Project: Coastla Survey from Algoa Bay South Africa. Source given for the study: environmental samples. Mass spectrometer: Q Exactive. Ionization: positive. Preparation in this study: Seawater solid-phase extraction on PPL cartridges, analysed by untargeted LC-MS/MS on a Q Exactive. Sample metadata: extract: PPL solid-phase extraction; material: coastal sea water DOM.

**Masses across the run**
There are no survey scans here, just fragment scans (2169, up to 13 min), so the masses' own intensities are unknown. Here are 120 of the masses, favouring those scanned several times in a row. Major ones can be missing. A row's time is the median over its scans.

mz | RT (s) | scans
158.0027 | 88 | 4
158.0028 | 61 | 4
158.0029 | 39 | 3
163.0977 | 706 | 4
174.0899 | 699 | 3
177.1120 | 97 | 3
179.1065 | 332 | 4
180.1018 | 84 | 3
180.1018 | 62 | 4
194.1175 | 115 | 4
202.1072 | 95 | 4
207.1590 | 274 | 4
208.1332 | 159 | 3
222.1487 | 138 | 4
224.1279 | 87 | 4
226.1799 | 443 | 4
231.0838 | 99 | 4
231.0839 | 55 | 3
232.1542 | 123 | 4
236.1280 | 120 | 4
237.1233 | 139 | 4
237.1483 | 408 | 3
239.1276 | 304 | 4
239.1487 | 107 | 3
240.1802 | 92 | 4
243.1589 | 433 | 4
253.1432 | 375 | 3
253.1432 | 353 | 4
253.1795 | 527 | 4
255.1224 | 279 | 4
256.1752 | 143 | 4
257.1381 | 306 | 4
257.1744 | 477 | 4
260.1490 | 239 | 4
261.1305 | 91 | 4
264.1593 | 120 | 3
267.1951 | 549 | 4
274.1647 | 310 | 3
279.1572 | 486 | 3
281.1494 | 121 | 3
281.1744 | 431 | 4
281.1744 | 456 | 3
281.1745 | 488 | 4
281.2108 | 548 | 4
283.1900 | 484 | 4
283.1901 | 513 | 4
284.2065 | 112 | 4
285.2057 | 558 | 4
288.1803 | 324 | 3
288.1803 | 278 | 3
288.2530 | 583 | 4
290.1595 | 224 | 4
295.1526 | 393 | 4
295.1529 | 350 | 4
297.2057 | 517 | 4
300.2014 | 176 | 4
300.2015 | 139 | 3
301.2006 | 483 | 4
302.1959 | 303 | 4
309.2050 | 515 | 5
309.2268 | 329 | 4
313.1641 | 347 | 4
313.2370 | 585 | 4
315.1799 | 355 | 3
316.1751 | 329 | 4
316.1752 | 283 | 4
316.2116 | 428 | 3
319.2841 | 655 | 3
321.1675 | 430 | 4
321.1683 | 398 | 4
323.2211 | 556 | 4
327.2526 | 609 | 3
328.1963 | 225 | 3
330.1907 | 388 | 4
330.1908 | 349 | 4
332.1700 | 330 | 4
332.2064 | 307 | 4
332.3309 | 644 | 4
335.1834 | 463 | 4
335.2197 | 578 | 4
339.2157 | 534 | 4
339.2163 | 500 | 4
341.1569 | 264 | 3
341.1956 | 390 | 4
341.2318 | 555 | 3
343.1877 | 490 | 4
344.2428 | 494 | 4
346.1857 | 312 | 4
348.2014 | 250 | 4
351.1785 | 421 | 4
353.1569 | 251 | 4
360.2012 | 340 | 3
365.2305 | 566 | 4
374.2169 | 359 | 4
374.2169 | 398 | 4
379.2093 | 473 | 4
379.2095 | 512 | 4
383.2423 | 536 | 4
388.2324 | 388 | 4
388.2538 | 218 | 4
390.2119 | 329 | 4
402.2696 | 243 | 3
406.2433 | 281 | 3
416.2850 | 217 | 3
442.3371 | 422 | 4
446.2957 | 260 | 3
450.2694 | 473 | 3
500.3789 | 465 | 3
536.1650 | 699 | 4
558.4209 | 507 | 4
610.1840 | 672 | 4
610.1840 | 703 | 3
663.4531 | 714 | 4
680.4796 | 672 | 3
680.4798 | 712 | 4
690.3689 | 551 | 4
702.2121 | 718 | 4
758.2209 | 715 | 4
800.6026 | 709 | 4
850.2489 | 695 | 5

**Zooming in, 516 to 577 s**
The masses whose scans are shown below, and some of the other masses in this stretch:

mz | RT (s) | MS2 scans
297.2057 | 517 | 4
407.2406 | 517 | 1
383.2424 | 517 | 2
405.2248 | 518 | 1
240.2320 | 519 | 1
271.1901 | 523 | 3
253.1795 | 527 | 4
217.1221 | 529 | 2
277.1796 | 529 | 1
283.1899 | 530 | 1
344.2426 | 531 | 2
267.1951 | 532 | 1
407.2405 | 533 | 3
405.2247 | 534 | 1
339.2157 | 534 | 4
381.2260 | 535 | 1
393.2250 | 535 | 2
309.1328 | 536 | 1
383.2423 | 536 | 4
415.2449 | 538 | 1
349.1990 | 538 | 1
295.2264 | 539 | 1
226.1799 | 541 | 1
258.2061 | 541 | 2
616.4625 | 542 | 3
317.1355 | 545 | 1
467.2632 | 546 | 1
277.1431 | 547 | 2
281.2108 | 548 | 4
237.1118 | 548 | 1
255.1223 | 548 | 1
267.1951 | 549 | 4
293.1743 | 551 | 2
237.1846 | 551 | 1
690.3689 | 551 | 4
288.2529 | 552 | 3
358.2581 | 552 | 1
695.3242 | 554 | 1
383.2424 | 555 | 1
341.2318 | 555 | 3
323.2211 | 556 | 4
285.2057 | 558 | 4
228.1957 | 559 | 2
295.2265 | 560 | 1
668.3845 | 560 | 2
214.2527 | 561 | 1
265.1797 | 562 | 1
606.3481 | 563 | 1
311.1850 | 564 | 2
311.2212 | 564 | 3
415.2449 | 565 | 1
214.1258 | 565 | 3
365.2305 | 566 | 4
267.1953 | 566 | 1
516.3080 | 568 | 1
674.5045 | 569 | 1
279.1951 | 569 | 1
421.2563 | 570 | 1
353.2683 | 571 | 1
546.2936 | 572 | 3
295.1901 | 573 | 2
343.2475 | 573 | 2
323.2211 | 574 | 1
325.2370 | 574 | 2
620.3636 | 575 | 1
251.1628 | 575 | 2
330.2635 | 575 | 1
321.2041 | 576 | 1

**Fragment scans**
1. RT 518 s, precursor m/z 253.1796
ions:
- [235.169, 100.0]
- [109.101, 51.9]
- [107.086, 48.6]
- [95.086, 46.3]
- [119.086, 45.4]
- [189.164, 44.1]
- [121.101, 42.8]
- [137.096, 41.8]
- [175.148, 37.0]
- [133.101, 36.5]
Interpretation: Ion formula C15H25O3+; adduct and structure open. Confidence 1.00.
Peak formulas, by exact mass: 235.169 C15H23O2+ (loss of H2O); 189.164 C14H21+ (loss of CH2O2 + H2O); 175.148 C13H19+ (loss of C2H6O3); 133.101 C10H13+; 119.086 C9H11+; 109.101 C8H13+; 107.086 C8H11+; 95.086 C7H11+

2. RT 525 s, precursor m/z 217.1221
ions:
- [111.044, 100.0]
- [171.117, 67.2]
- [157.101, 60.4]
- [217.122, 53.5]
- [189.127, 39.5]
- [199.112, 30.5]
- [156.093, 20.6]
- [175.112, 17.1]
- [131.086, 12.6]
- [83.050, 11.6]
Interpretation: Ion formula C14H17O2+; adduct and structure open. Confidence 1.00.
Peak formulas, by exact mass: 217.122 C14H17O2+ precursor; 199.112 C14H15O+ (loss of H2O); 189.127 C13H17O+ (loss of CO); 175.112 C12H15O+ (loss of C2H2O); 171.117 C13H15+ (loss of CH2O2); 157.101 C12H13+ (loss of C2H4O2); 156.093 C12H12+•; 131.086 C10H11+ (loss of C4H6O2); 111.044 C6H7O2+; 83.050 C5H7O+

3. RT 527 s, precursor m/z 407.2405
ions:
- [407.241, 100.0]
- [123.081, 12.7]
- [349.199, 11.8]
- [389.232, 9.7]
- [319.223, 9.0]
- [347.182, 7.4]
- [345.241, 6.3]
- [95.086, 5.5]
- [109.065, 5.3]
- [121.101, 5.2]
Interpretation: Likely formula C21H36O6 ([M+Na]+, ion C21H36NaO6+). Confidence 0.96.
Peak formulas, by exact mass: 407.241 C21H36NaO6+ precursor; 389.232 C21H34NaO5+ (loss of H2O); 349.199 C18H30NaO5+ (loss of C3H6O); 347.182 C18H28NaO5+ (loss of C3H8O); 345.241 C20H34NaO3+ (loss of CH2O3); 109.065 C7H9O+; 95.086 C7H11+

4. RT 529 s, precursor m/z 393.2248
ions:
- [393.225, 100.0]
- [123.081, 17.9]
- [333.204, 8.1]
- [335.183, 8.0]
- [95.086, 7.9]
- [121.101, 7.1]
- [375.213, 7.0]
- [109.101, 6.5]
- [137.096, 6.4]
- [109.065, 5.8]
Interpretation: Best ion formula, uncertain: C20H34NaO6+. Confidence 0.67.
Peak formulas, by exact mass: 393.225 C20H34NaO6+ precursor; 335.183 C17H28NaO5+ (loss of C3H6O); 333.204 C18H30NaO4+ (loss of C2H4O2); 109.101 C8H13+; 109.065 C7H9O+; 95.086 C7H11+

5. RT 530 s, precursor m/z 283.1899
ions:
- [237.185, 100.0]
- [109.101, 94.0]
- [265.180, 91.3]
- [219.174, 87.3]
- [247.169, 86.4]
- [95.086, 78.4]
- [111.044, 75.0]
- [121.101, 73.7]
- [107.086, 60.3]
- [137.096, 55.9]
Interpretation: Ion formula C16H27O4+; adduct and structure open. Confidence 1.00.
Peak formulas, by exact mass: 265.180 C16H25O3+ (loss of H2O); 247.169 C16H23O2+ (loss of 2 H2O); 237.185 C15H25O2+ (loss of CH2O2); 219.174 C15H23O+ (loss of CH2O2 + H2O); 111.044 C6H7O2+; 109.101 C8H13+; 107.086 C8H11+; 95.086 C7H11+

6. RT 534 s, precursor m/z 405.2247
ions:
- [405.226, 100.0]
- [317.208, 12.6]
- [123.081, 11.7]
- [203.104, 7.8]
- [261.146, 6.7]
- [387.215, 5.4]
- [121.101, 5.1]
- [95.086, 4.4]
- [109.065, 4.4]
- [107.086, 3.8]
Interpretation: Likely formula C21H34O6 ([M+Na]+, ion C21H34NaO6+). Confidence 0.95.
Peak formulas, by exact mass: 405.226 C21H34NaO6+ precursor; 387.215 C21H32NaO5+ (loss of H2O); 317.208 C18H30NaO3+ (loss of C3H4O3); 261.146 C14H22NaO3+; 203.104 C11H16NaO2+; 109.065 C7H9O+; 107.086 C8H11+; 95.086 C7H11+

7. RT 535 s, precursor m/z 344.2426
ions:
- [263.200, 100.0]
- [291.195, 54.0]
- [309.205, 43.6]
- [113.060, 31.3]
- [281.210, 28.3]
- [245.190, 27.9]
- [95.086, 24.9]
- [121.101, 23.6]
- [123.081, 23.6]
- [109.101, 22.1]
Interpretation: Likely formula C18H30O5 ([M+NH4]+, ion C18H34NO5+). Confidence 0.94.
Peak formulas, by exact mass: 291.195 C18H27O3+ (loss of 2 H2O + NH3); 263.200 C17H27O2+; 245.190 C17H25O+; 113.060 C6H9O2+; 109.101 C8H13+; 95.086 C7H11+

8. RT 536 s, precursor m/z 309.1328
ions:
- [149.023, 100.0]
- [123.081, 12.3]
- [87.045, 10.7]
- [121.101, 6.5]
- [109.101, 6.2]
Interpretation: Likely formula C16H20O6 ([M+H]+, ion C16H21O6+). Confidence 0.97. Likely class: Benzene and substituted derivatives.
Peak formulas, by exact mass: 149.023 C8H5O3+; 109.101 C8H13+; 87.045 C4H7O2+

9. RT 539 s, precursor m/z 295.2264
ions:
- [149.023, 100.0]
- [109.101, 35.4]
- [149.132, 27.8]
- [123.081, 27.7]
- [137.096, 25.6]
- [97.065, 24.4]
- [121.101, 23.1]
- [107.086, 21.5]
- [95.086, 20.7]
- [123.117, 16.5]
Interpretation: Ion formula C18H31O3+; adduct and structure open. Confidence 1.00.
Peak formulas, by exact mass: 149.132 C11H17+; 123.117 C9H15+; 109.101 C8H13+; 107.086 C8H11+; 97.065 C6H9O+; 95.086 C7H11+

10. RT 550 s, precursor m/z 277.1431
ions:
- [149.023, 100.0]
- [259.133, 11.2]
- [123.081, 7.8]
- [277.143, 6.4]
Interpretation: Ion formula C16H21O4+; adduct and structure open. Confidence 0.99.
Peak formulas, by exact mass: 277.143 C16H21O4+ precursor; 259.133 C16H19O3+ (loss of H2O); 149.023 C8H5O3+

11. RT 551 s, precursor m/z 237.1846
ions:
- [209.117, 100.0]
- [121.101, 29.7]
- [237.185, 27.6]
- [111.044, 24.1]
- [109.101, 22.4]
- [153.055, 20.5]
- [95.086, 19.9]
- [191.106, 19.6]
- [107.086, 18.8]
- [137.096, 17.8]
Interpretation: Ion formula C15H25O2+; adduct and structure open. Confidence 0.99.
Peak formulas, by exact mass: 237.185 C15H25O2+ precursor; 111.044 C6H7O2+; 109.101 C8H13+; 107.086 C8H11+; 95.086 C7H11+

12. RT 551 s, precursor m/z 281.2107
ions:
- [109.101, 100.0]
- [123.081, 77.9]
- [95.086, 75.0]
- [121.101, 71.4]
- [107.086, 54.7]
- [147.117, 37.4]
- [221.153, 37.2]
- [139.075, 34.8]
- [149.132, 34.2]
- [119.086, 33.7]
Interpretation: Ion formula C17H29O3+; adduct and structure open. Confidence 0.99.
Peak formulas, by exact mass: 221.153 C14H21O2+ (loss of C3H8O); 149.132 C11H17+; 147.117 C11H15+; 139.075 C8H11O2+; 119.086 C9H11+; 109.101 C8H13+; 107.086 C8H11+; 95.086 C7H11+

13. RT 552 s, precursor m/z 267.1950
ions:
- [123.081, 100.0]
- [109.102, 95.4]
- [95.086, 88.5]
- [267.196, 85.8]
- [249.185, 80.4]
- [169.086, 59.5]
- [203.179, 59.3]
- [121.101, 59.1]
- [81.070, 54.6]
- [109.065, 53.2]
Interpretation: Ion formula C16H27O3+; adduct and structure open. Confidence 0.97.
Peak formulas, by exact mass: 267.196 C16H27O3+ precursor; 249.185 C16H25O2+ (loss of H2O); 203.179 C15H23+ (loss of CH2O2 + H2O); 169.086 C9H13O3+ (loss of C7H14); 109.102 C8H13+; 109.065 C7H9O+; 95.086 C7H11+; 81.070 C6H9+

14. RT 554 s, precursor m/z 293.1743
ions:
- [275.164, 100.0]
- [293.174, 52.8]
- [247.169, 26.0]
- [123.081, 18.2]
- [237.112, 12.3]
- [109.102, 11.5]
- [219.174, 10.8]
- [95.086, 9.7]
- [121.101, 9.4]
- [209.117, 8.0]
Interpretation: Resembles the [M+H]+ spectrum of Valerenic acid (CC(=CC1CCC(C)C2CCC(C)=C12)C(=O)O, m/z 235.1693); the precursor differs by +C2H2O2. Formula C17H24O4, [M+H]+. The link is tentative.
Peak formulas, by exact mass: 293.174 C17H25O4+ precursor; 275.164 C17H23O3+ (loss of H2O); 247.169 C16H23O2+ (loss of CH2O2); 237.112 C13H17O4+ (loss of C4H8); 109.102 C8H13+; 95.086 C7H11+

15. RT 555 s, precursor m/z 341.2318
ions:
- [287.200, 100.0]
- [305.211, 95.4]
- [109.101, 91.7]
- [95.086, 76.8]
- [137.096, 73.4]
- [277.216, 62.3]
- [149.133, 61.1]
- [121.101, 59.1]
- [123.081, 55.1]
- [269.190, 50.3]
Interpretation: Ion formula C19H33O5+; adduct and structure open. Confidence 0.99.
Peak formulas, by exact mass: 305.211 C19H29O3+ (loss of 2 H2O); 287.200 C19H27O2+ (loss of 3 H2O); 277.216 C18H29O2+ (loss of CH2O2 + H2O); 269.190 C19H25O+; 149.133 C11H17+; 109.101 C8H13+; 95.086 C7H11+

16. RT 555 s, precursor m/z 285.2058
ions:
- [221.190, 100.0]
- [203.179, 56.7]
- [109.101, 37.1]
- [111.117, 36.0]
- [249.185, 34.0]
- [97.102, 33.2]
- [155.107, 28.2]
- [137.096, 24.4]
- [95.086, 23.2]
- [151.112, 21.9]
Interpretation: Ion formula C16H29O4+; adduct and structure open. Confidence 0.99.
Peak formulas, by exact mass: 249.185 C16H25O2+ (loss of 2 H2O); 221.190 C15H25O+ (loss of CH2O2 + H2O); 203.179 C15H23+; 155.107 C9H15O2+; 151.112 C10H15O+; 111.117 C8H15+; 109.101 C8H13+; 97.102 C7H13+; 95.086 C7H11+

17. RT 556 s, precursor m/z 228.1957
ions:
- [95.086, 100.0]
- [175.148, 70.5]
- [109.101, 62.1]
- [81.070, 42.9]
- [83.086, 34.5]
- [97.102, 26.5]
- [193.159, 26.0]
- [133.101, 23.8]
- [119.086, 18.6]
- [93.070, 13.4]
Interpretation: Ion formula C13H26NO2+; adduct and structure open. Confidence 1.00. Likely class: Fatty Acyls.
Peak formulas, by exact mass: 193.159 C13H21O+ (loss of H2O + NH3); 175.148 C13H19+ (loss of 2 H2O + NH3); 133.101 C10H13+; 119.086 C9H11+; 109.101 C8H13+; 97.102 C7H13+; 95.086 C7H11+; 93.070 C7H9+; 83.086 C6H11+; 81.070 C6H9+

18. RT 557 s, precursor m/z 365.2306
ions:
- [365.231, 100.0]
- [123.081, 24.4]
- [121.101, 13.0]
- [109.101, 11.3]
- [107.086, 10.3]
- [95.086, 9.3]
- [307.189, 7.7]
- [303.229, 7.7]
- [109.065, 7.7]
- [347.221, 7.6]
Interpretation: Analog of Nootkatone (C=C(C)C1CCC2=CC(=O)CC(C)C2(C)C1); mass difference +146.0579, +C6H10O4. So [M+H]+ of C21H32O5. Treat the relationship as a lead only.
Peak formulas, by exact mass: 365.231 C21H33O5+ precursor; 109.101 C8H13+; 109.065 C7H9O+; 107.086 C8H11+; 95.086 C7H11+

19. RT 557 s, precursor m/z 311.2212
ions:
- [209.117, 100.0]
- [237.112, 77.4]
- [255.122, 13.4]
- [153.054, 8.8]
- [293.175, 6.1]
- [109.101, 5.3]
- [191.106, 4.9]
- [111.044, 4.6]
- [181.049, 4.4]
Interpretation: Best ion formula, uncertain: C18H31O4+. Confidence 0.65.
Peak formulas, by exact mass: 209.117 C12H17O3+; 153.054 C8H9O3+; 111.044 C6H7O2+; 109.101 C8H13+

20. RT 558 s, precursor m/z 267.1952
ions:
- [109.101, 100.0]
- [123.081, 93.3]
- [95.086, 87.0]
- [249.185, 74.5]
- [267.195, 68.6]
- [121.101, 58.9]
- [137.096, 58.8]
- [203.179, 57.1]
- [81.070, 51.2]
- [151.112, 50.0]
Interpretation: Ion formula C16H27O3+; adduct and structure open. Confidence 0.97.
Peak formulas, by exact mass: 267.195 C16H27O3+ precursor; 249.185 C16H25O2+ (loss of H2O); 203.179 C15H23+ (loss of CH2O2 + H2O); 151.112 C10H15O+; 109.101 C8H13+; 95.086 C7H11+; 81.070 C6H9+

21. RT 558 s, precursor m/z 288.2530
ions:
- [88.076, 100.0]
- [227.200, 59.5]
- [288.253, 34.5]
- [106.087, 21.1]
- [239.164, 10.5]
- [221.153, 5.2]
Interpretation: Likely formula C16H33NO3 ([M+H]+, ion C16H34NO3+). Confidence 1.00. Likely class: Fatty Acyls.
Peak formulas, by exact mass: 288.253 C16H34NO3+ precursor; 227.200 C14H27O2+ (loss of C2H7NO); 106.087 C4H12NO2+; 88.076 C4H10NO+

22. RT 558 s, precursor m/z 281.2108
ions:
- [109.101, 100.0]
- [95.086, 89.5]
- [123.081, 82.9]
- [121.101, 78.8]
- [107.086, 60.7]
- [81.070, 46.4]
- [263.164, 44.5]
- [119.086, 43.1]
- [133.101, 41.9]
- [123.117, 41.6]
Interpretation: Ion formula C17H29O3+; adduct and structure open. Confidence 0.99.
Peak formulas, by exact mass: 133.101 C10H13+; 123.117 C9H15+; 119.086 C9H11+; 109.101 C8H13+; 107.086 C8H11+; 95.086 C7H11+; 81.070 C6H9+

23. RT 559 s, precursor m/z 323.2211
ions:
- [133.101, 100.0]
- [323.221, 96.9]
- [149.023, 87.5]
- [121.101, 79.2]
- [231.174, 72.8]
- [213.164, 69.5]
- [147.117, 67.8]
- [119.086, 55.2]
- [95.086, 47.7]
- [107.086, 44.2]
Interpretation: Ion formula C19H31O4+; adduct and structure open. Confidence 1.00.
Peak formulas, by exact mass: 323.221 C19H31O4+ precursor; 231.174 C16H23O+ (loss of C3H8O3); 213.164 C16H21+; 149.023 C8H5O3+; 147.117 C11H15+; 133.101 C10H13+; 119.086 C9H11+; 107.086 C8H11+; 95.086 C7H11+

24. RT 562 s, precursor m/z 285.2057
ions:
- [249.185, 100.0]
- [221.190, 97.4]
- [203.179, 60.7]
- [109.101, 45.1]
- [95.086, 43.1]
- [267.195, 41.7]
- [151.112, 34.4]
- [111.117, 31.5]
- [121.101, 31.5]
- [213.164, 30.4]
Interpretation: Ion formula C16H29O4+; adduct and structure open. Confidence 0.99.
Peak formulas, by exact mass: 267.195 C16H27O3+ (loss of H2O); 249.185 C16H25O2+ (loss of 2 H2O); 221.190 C15H25O+ (loss of CH2O2 + H2O); 213.164 C16H21+; 203.179 C15H23+; 151.112 C10H15O+; 111.117 C8H15+; 109.101 C8H13+; 95.086 C7H11+

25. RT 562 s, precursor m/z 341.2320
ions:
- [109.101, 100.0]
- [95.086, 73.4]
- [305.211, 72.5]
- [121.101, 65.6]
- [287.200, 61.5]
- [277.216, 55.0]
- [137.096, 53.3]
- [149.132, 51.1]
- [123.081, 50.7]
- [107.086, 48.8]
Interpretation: Ion formula C19H33O5+; adduct and structure open. Confidence 0.99.
Peak formulas, by exact mass: 305.211 C19H29O3+ (loss of 2 H2O); 287.200 C19H27O2+ (loss of 3 H2O); 277.216 C18H29O2+ (loss of CH2O2 + H2O); 149.132 C11H17+; 109.101 C8H13+; 107.086 C8H11+; 95.086 C7H11+

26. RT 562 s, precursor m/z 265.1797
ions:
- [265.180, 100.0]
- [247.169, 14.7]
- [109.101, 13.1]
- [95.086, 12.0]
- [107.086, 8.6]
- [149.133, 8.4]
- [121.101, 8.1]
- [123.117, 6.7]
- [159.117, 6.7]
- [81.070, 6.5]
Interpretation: Ion formula C16H25O3+; adduct and structure open. Confidence 0.99.
Peak formulas, by exact mass: 265.180 C16H25O3+ precursor; 247.169 C16H23O2+ (loss of H2O); 159.117 C12H15+; 149.133 C11H17+; 123.117 C9H15+; 109.101 C8H13+; 107.086 C8H11+; 95.086 C7H11+; 81.070 C6H9+

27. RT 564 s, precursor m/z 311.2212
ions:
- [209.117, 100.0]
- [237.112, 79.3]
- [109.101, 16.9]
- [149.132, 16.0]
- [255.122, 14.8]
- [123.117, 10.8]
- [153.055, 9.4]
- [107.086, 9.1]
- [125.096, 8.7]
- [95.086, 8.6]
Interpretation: Ion formula C18H31O4+; adduct and structure open. Confidence 0.99.
Peak formulas, by exact mass: 209.117 C12H17O3+; 153.055 C8H9O3+; 149.132 C11H17+; 125.096 C8H13O+; 123.117 C9H15+; 109.101 C8H13+; 107.086 C8H11+; 95.086 C7H11+

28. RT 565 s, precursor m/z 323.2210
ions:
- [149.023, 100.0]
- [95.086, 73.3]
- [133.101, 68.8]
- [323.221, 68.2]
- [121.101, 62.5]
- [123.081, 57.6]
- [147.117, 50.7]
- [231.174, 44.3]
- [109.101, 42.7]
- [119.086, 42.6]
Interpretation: Ion formula C19H31O4+; adduct and structure open. Confidence 1.00.
Peak formulas, by exact mass: 323.221 C19H31O4+ precursor; 231.174 C16H23O+ (loss of C3H8O3); 149.023 C8H5O3+; 147.117 C11H15+; 133.101 C10H13+; 119.086 C9H11+; 109.101 C8H13+; 95.086 C7H11+

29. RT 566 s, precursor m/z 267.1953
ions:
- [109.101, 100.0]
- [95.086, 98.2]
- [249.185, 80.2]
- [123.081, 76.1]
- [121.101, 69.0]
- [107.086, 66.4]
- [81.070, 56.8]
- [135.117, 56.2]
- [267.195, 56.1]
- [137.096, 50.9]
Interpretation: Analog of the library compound (CC1=C(CCC(C)CC(=O)O)C2(C)CCCC(C)(C)C2C(=O)C1); mass difference -54.0470, -C4H6. That gives C16H26O3 ([M+H]+). The formula is firmer than the structure.
Peak formulas, by exact mass: 267.195 C16H27O3+ precursor; 249.185 C16H25O2+ (loss of H2O); 135.117 C10H15+; 109.101 C8H13+; 107.086 C8H11+; 95.086 C7H11+; 81.070 C6H9+

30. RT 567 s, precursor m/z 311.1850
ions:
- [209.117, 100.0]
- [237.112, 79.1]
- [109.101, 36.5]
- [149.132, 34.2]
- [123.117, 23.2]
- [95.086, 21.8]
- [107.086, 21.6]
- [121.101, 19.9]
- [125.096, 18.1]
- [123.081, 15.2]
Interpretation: Ion formula C17H27O5+; adduct and structure open. Confidence 0.94.
Peak formulas, by exact mass: 237.112 C13H17O4+ (loss of C4H10O); 209.117 C12H17O3+; 149.132 C11H17+; 125.096 C8H13O+; 123.117 C9H15+; 109.101 C8H13+; 107.086 C8H11+; 95.086 C7H11+

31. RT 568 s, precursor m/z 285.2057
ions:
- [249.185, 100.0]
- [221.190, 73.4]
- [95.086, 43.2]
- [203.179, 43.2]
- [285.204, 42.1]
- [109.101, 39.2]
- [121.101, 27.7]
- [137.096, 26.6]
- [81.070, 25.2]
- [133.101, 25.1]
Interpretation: Ion formula C16H29O4+; adduct and structure open. Confidence 1.00.
Peak formulas, by exact mass: 285.204 C16H29O4+ precursor; 249.185 C16H25O2+ (loss of 2 H2O); 221.190 C15H25O+ (loss of CH2O2 + H2O); 203.179 C15H23+; 133.101 C10H13+; 109.101 C8H13+; 95.086 C7H11+; 81.070 C6H9+

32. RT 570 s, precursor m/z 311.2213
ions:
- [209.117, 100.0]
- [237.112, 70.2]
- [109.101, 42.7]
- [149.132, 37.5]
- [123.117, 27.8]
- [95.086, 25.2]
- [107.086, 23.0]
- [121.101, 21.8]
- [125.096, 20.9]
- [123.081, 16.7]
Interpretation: Ion formula C18H31O4+; adduct and structure open. Confidence 0.99.
Peak formulas, by exact mass: 209.117 C12H17O3+; 149.132 C11H17+; 125.096 C8H13O+; 123.117 C9H15+; 109.101 C8H13+; 107.086 C8H11+; 95.086 C7H11+

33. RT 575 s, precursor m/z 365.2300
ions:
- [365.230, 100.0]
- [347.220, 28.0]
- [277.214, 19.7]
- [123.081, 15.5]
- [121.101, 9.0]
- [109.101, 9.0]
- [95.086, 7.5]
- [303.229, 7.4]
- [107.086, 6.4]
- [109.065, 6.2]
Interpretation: Best ion formula, uncertain: C19H34NaO5+. Confidence 0.54.
Ranked candidates for C19H34O5 [M+Na]+: CCC1OC(=O)CC(O)C(C)C(O)C(C)CCC(=O)C(C)CC1C 18%; CC1CCCC(O)CCCOC(=O)CC(O)C(C)(C)C(=O)C(C)C1 8%; CC1CCCOC(=O)CC(O)C(C)C(=O)C(C)C(O)C(C)CCC1 3%; not listed 71%
Peak formulas, by exact mass: 365.230 C19H34NaO5+ precursor; 347.220 C19H32NaO4+ (loss of H2O); 303.229 C18H32NaO2+ (loss of CH2O3); 277.214 C16H30NaO2+ (loss of C3H4O3); 109.101 C8H13+; 109.065 C7H9O+; 107.086 C8H11+; 95.086 C7H11+

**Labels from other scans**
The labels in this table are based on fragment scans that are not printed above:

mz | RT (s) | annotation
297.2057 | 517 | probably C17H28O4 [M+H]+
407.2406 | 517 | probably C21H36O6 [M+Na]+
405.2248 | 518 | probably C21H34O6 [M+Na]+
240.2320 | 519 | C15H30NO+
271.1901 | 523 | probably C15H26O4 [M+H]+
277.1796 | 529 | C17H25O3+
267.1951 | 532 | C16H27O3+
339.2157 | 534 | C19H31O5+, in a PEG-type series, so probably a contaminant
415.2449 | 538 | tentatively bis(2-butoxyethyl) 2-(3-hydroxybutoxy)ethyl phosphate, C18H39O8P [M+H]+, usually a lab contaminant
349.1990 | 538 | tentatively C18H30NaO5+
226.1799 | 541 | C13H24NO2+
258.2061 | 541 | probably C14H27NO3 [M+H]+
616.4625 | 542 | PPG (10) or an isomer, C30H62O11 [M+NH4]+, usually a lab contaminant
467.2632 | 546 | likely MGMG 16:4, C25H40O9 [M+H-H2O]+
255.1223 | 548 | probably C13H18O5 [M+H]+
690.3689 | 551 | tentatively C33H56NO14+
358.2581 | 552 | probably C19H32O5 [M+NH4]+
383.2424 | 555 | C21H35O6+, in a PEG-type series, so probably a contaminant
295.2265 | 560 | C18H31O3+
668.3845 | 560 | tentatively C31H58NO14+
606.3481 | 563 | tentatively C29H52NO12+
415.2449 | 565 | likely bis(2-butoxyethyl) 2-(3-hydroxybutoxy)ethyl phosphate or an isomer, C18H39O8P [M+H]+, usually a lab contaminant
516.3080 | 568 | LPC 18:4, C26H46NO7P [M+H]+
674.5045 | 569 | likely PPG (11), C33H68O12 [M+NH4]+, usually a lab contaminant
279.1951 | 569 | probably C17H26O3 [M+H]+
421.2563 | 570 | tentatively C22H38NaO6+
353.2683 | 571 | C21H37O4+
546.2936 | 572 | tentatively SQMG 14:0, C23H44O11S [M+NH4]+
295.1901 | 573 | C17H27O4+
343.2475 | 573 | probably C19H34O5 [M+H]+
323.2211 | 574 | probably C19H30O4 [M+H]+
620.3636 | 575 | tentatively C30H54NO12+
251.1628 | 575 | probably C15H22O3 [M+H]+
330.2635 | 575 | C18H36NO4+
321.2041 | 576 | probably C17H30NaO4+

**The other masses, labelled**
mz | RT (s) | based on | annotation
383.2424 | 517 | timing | probably [M+H]+ of the molecule that gives 405.2248 (C21H34O6)
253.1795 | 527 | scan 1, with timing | probably [M+H-H2O]+ of the molecule that gives 271.1901 (C15H26O4)
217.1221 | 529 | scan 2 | C14H17O2+
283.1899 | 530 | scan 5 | C16H27O4+
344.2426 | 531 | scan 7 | probably C18H30O5 [M+NH4]+
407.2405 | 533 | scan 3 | probably C21H36O6 [M+Na]+
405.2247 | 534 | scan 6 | probably C21H34O6 [M+Na]+
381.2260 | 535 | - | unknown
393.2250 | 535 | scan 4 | tentatively C20H34NaO6+
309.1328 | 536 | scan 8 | probably C16H20O6 [M+H]+
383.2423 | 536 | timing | probably [M+H]+ of the molecule that gives 405.2247 (C21H34O6)
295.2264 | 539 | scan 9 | C18H31O3+
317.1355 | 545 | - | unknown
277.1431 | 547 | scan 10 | C16H21O4+
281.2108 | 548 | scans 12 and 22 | C17H29O3+
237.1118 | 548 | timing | probably [M+H-H2O]+ of the molecule that gives 255.1223 (C13H18O5)
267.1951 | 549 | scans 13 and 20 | C16H27O3+
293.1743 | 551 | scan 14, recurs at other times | probably C17H24O4 [M+H]+ (perhaps background, or a peak's tail)
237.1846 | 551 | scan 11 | C15H25O2+
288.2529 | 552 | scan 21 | probably C16H33NO3 [M+H]+
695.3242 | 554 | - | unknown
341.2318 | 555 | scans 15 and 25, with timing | probably [M+H]+ of the molecule that gives 358.2581 (C19H32O5)
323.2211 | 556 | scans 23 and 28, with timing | probably [M+H-H2O]+ of the molecule that gives 358.2581 (C19H32O5)
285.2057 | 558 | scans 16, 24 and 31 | C16H29O4+
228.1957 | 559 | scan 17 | C13H26NO2+
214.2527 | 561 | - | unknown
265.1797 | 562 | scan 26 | C16H25O3+
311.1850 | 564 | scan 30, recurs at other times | C17H27O5+ (perhaps background, or a peak's tail)
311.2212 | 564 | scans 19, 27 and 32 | tentatively C18H31O4+
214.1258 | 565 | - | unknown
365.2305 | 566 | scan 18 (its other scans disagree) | probably C21H32O5 [M+H]+
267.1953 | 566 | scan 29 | probably C16H26O3 [M+H]+
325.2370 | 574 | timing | probably [M+H-H2O]+ of the molecule that gives 343.2475 (C19H34O5)

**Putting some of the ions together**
- At 518 s, 2 masses probably come from one molecule, C21H34O6: 405.2248 [M+Na]+ and 383.2424 [M+H]+.
- At 523 s, 2 masses probably come from one molecule, C15H26O4: 271.1901 [M+H]+ and 253.1795 [M+H-H2O]+.
- At 534 s, 2 masses probably come from one molecule, C21H34O6: 405.2247 [M+Na]+ and 383.2423 [M+H]+.
- At 548 s, 2 masses probably come from one molecule, C13H18O5: 255.1223 [M+H]+ and 237.1118 [M+H-H2O]+.
- At 552 s, 3 masses probably come from one molecule, C19H32O5: 358.2581 [M+NH4]+, 341.2318 [M+H]+ and 323.2211 [M+H-H2O]+.
- At 573 s, 2 masses probably come from one molecule, C19H34O5: 343.2475 [M+H]+ and 325.2370 [M+H-H2O]+.